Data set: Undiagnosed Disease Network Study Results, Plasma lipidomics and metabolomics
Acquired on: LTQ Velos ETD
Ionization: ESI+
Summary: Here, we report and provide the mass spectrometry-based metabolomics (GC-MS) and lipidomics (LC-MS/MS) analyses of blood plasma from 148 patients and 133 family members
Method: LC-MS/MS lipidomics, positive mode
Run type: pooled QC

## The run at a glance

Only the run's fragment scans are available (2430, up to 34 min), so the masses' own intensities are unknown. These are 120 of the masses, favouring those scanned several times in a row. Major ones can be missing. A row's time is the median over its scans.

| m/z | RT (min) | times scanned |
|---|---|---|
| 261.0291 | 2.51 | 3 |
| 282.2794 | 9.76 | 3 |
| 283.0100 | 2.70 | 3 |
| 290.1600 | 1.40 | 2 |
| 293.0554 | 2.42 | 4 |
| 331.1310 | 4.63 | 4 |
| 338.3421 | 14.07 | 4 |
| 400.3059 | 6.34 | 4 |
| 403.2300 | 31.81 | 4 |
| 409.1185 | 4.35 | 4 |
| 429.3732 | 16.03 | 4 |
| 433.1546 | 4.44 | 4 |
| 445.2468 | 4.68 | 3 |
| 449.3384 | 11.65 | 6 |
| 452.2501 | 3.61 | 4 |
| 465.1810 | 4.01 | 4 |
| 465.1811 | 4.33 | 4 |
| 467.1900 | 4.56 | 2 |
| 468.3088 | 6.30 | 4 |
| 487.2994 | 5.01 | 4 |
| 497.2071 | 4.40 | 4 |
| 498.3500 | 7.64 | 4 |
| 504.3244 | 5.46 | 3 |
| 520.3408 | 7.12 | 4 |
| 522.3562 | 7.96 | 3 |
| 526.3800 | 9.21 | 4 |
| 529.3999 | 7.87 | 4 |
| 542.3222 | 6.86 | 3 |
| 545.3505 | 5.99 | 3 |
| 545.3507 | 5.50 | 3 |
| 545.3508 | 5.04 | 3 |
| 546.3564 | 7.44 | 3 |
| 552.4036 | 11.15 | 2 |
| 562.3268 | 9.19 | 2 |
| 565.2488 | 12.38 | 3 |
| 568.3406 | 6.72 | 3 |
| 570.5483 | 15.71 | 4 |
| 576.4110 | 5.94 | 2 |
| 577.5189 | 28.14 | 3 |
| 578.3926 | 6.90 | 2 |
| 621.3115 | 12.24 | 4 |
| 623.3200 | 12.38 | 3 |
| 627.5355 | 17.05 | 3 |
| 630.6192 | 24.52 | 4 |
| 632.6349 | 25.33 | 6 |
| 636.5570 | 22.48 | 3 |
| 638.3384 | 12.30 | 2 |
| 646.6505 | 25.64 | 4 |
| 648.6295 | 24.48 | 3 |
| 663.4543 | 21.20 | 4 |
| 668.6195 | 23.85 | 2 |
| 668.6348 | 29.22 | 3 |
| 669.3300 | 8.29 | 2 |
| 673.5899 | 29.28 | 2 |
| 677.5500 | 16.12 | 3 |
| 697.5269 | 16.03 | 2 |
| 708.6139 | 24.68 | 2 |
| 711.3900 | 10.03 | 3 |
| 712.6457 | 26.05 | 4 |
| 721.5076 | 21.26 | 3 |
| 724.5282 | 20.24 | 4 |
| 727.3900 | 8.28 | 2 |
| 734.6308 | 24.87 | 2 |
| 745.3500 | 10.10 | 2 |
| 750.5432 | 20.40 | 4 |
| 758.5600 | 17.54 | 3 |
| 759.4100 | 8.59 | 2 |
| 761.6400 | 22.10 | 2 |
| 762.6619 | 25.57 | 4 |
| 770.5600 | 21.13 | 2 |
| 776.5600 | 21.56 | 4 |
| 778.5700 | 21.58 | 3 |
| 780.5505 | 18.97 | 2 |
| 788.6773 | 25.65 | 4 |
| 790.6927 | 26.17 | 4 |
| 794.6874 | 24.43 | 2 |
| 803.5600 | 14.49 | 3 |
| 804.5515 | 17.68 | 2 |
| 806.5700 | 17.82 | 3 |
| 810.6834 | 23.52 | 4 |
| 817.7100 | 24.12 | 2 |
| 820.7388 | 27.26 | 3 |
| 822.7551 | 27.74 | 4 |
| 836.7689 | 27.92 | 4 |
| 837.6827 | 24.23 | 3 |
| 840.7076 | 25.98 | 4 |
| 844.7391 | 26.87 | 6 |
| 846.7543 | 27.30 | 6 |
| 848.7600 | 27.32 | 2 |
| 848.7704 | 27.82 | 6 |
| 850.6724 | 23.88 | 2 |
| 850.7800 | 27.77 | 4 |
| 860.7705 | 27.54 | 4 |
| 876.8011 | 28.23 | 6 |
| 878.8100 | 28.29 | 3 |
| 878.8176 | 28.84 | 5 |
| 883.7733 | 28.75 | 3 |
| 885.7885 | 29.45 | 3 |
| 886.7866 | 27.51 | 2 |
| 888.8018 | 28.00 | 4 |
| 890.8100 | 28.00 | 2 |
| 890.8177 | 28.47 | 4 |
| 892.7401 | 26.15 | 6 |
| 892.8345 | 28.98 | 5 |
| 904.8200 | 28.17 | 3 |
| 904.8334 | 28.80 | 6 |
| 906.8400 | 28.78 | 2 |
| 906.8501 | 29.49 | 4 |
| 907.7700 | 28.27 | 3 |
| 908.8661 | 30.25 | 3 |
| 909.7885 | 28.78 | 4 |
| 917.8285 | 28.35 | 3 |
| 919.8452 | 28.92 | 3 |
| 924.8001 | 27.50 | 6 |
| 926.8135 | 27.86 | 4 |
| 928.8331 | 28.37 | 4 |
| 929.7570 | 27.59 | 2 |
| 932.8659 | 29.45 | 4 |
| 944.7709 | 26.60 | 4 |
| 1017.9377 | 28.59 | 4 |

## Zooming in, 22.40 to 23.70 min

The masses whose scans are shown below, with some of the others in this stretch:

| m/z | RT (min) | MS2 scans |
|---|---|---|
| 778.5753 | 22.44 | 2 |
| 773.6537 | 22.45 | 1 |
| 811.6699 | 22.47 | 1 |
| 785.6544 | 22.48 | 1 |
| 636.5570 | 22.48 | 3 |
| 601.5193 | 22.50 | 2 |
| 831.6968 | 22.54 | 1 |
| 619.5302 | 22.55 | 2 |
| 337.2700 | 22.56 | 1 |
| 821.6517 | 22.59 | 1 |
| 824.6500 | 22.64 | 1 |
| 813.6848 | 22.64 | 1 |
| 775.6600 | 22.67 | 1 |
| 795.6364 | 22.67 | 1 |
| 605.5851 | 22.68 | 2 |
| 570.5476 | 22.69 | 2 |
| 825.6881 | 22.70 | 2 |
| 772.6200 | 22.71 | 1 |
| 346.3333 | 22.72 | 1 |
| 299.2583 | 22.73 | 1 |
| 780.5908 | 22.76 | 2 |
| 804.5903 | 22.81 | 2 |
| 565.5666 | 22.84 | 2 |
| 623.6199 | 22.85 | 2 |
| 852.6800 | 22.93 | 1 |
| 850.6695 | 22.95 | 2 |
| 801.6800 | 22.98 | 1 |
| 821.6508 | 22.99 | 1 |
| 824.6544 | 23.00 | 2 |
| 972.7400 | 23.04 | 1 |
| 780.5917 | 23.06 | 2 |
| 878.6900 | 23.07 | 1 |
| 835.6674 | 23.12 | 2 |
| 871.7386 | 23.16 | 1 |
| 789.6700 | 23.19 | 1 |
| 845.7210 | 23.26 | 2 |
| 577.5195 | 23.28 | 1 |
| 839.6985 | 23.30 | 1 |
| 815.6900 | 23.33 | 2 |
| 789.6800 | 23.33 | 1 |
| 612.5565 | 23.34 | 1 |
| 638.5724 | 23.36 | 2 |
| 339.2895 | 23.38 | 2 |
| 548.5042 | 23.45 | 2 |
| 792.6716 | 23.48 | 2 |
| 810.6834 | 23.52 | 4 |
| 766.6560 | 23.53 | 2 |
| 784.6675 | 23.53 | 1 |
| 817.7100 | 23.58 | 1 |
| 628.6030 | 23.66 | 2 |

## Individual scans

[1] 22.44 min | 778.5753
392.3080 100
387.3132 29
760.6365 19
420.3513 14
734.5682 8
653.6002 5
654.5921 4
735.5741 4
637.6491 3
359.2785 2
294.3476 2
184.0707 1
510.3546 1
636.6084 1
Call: Composition C45H81NO7P+; not identified further. Likely class: Glycerophospholipids. This scan alone may not settle the call.
Peak formulas, by exact mass: 387.3132: C25H41NO2+•

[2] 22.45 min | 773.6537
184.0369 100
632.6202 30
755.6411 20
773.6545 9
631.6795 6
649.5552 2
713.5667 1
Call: Probably PE-Cer 42:1;O2, C44H89N2O6P, as [M+H]+.
Peak formulas, by exact mass: 184.0369: C4H11NO5P+ | 755.6411: C44H88N2O5P+ (H2O lost) | 773.6545: C44H90N2O6P+ precursor

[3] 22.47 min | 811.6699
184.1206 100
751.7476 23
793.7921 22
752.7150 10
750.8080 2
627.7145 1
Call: Probably SM 42:3;O2, C47H91N2O6P, as [M+H]+. This scan alone may not settle the call.

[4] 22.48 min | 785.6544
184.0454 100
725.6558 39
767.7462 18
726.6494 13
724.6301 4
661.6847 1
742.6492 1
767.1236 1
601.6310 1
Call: Best ion formula, uncertain: C45H90N2O6P+.

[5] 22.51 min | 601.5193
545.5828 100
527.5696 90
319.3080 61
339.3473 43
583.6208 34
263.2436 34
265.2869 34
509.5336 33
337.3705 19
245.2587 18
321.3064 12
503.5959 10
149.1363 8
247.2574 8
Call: Best ion formula, uncertain: C39H69O4+.

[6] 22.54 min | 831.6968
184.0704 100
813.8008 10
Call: Best ion formula, uncertain: C47H96N2O7P+. This scan alone may not settle the call.

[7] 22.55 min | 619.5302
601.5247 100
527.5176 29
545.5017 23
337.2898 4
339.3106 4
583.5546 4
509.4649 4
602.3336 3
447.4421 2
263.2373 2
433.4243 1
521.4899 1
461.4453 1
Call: Composition C39H71O5+; not identified further. This scan alone may not settle the call.

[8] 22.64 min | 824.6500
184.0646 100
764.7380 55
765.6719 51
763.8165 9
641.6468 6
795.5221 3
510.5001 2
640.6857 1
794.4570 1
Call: Best ion formula, uncertain: C48H91NO7P+. This scan alone may not settle the call.

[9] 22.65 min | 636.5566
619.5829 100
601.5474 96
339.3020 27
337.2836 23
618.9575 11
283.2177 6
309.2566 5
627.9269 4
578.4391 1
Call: Composition C39H74NO5+; not identified further. This scan alone may not settle the call.

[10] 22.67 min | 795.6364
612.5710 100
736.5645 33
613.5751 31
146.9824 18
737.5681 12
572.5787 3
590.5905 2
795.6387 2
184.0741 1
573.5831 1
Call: C44H89N2NaO6P+; most likely C44H89N2O6P as [M+Na]+. No structure assigned. Likely class: Sphingolipids.
Peak formulas, by exact mass: 146.9824: C2H5NaO4P+ | 736.5645: C41H80NNaO6P+ (C3H9N lost) | 795.6387: C44H89N2NaO6P+ precursor

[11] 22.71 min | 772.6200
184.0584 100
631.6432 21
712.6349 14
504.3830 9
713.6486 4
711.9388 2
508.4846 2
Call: Best ion formula, uncertain: C44H87NO7P+. This scan alone may not settle the call.

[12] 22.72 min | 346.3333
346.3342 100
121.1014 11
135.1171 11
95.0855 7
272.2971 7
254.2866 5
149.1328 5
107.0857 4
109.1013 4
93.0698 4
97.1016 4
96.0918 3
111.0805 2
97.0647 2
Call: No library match. Candidate ion formulas, none certain: C20H44NO3+, score 0.22. Fragments with one fitting formula: 135.1171 C10H15+, 121.1014 C9H13+, 111.0805 C7H11O+, 109.1013 C8H13+, 107.0857 C8H11+, 97.1016 C7H13+, 95.0855 C7H11+, 93.0698 C7H9+.

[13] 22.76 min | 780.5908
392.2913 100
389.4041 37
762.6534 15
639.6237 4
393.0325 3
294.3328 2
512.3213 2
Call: Best ion formula, uncertain: C45H83NO7P+. Likely class: Glycerophospholipids.
Peak formulas, by exact mass: 392.2913: C20H43NO4P+

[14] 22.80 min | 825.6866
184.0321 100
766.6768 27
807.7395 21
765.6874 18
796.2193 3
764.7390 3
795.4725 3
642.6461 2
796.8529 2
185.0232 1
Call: A weak lead: SM 43:3;O2, C48H93N2O6P, [M+H]+. This scan alone may not settle the call.

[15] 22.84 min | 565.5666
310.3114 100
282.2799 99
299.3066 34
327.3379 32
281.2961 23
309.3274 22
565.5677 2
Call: Likely N-[2-(hexadecanoylamino)ethyl]octadecanamide, CCCCCCCCCCCCCCCCCC(=O)NCCNC(=O)CCCCCCCCCCCCCCC or a close isomer (C36H72N2O2, [M+H]+). Likely class: Fatty Acyls.
Peak formulas, by exact mass: 281.2961: C18H37N2+ | 282.2799: C18H36NO+ | 299.3066: C18H39N2O+ | 309.3274: C20H41N2+ | 310.3114: C20H40NO+ | 327.3379: C20H43N2O+ | 565.5677: C36H73N2O2+ precursor

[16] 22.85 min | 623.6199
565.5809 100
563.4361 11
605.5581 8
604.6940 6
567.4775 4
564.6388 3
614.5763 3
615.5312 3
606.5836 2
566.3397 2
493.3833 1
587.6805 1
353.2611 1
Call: Reads as inorganic or metal-containing ion. This scan alone may not settle the call.

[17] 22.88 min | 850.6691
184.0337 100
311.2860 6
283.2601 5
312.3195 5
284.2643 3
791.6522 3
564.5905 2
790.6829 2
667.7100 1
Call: Best ion formula, uncertain: C50H93NO7P+. This scan alone may not settle the call. Much of the strong signal is not assigned to this ion.

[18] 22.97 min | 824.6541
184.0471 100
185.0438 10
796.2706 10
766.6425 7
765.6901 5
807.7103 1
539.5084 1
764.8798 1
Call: Best ion formula, uncertain: C48H91NO7P+. Much of the strong signal is not assigned to this ion.

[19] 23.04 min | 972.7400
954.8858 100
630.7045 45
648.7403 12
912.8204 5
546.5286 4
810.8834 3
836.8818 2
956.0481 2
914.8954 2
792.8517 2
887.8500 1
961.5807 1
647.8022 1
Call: Best ion formula, uncertain: C54H102NO13+. This scan alone may not settle the call.

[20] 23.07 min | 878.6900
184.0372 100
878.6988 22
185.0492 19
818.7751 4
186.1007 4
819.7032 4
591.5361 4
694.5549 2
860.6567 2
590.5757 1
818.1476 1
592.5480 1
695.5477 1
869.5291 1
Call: A weak lead: PC O-44:6, C52H94NO7P, [M+H]+. What was isolated is the M+2 isotope of that ion.

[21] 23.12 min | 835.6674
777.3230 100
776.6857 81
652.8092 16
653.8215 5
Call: Composition C47H93N2NaO6P+; not identified further. This scan alone may not settle the call. Much of the strong signal is not assigned to this ion.

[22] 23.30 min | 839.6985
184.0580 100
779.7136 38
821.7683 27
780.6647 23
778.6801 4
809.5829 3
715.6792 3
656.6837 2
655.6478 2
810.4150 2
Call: Best ion formula, uncertain: C49H96N2O6P+. This scan alone may not settle the call. Much of the strong signal is not assigned to this ion.

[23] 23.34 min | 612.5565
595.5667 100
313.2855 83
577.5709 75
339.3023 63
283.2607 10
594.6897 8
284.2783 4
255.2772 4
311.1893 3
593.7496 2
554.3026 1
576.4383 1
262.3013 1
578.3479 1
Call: Best ion formula, uncertain: C37H74NO5+. Much of the strong signal is not assigned to this ion.

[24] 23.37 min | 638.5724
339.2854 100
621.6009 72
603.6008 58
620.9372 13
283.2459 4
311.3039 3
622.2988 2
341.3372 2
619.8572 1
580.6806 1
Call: Reads as inorganic or metal-containing ion.

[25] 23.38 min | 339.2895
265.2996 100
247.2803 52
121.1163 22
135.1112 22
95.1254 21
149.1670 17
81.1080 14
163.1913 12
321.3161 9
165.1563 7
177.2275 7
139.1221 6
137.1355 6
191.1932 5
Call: Composition C21H39O3+; not identified further. This scan alone may not settle the call.

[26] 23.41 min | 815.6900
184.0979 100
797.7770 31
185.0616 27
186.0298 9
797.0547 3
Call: A weak lead: SM 42:2;O2, C47H93N2O6P, [M+H]+. What was isolated is the M+2 isotope of that ion.

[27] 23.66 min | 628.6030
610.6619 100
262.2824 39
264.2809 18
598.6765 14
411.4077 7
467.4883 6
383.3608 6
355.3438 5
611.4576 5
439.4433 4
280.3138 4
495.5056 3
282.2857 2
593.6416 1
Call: Composition C42H78NO2+; not identified further. This scan alone may not settle the call. Much of the strong signal is not assigned to this ion.

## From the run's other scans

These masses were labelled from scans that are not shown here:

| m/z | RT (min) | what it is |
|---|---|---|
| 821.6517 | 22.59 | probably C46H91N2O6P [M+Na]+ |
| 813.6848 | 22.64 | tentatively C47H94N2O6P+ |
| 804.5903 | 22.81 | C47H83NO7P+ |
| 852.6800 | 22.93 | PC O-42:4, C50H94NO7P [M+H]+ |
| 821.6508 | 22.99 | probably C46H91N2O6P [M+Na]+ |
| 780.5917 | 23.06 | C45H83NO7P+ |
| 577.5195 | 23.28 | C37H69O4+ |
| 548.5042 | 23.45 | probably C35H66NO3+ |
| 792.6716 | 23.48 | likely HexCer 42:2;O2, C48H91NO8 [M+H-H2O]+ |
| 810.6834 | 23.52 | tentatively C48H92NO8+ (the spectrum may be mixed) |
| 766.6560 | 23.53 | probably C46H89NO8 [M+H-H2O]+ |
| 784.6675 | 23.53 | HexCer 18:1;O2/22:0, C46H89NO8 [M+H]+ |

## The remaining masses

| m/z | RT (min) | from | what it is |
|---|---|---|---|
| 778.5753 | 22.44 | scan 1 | probably C45H81NO7P+ |
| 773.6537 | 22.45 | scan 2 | likely PE-Cer 42:1;O2, C44H89N2O6P [M+H]+ |
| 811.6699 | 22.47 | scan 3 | likely SM 42:3;O2, C47H91N2O6P [M+H]+ |
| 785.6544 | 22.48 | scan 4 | tentatively C45H90N2O6P+ |
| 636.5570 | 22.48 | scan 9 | probably C39H74NO5+ |
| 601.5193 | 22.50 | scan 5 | tentatively C39H69O4+ |
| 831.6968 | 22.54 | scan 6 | tentatively C47H96N2O7P+ |
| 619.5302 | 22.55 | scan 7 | probably C39H71O5+ |
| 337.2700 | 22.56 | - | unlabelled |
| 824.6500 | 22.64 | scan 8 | tentatively C48H91NO7P+ |
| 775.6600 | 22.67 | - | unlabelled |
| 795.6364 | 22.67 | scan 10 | probably C44H89N2O6P [M+Na]+ |
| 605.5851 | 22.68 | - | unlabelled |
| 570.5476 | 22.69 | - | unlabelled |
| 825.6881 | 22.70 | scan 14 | tentatively SM 43:3;O2, C48H93N2O6P [M+H]+ |
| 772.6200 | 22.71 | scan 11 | tentatively C44H87NO7P+ |
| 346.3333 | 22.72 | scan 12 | unlabelled |
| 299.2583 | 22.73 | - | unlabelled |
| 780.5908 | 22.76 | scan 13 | tentatively C45H83NO7P+ |
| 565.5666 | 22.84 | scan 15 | likely N-[2-(hexadecanoylamino)ethyl]octadecanamide or an isomer, C36H72N2O2 [M+H]+, usually a lab contaminant |
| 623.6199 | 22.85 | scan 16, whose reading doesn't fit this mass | unlabelled |
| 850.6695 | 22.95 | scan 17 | tentatively C50H93NO7P+ (the spectrum may be mixed) |
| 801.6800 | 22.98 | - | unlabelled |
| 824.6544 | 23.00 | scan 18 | tentatively C48H91NO7P+ (the spectrum may be mixed) |
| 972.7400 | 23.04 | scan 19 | tentatively C54H102NO13+ |
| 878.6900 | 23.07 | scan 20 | perhaps an isotope peak of C52H95NO7P+ |
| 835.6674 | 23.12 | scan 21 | probably C47H93N2NaO6P+ (the spectrum may be mixed) |
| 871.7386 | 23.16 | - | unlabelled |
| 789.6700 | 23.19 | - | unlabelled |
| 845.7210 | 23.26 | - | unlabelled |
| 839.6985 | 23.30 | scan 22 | tentatively C49H96N2O6P+ (the spectrum may be mixed) |
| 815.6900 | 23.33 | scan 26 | perhaps an isotope peak of C47H94N2O6P+ |
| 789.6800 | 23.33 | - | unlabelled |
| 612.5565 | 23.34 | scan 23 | tentatively C37H74NO5+ (the spectrum may be mixed) |
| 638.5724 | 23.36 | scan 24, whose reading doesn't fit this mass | unlabelled |
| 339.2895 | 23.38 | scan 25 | probably C21H39O3+ |
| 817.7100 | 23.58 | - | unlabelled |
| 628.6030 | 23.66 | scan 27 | probably C42H78NO2+ (the spectrum may be mixed) |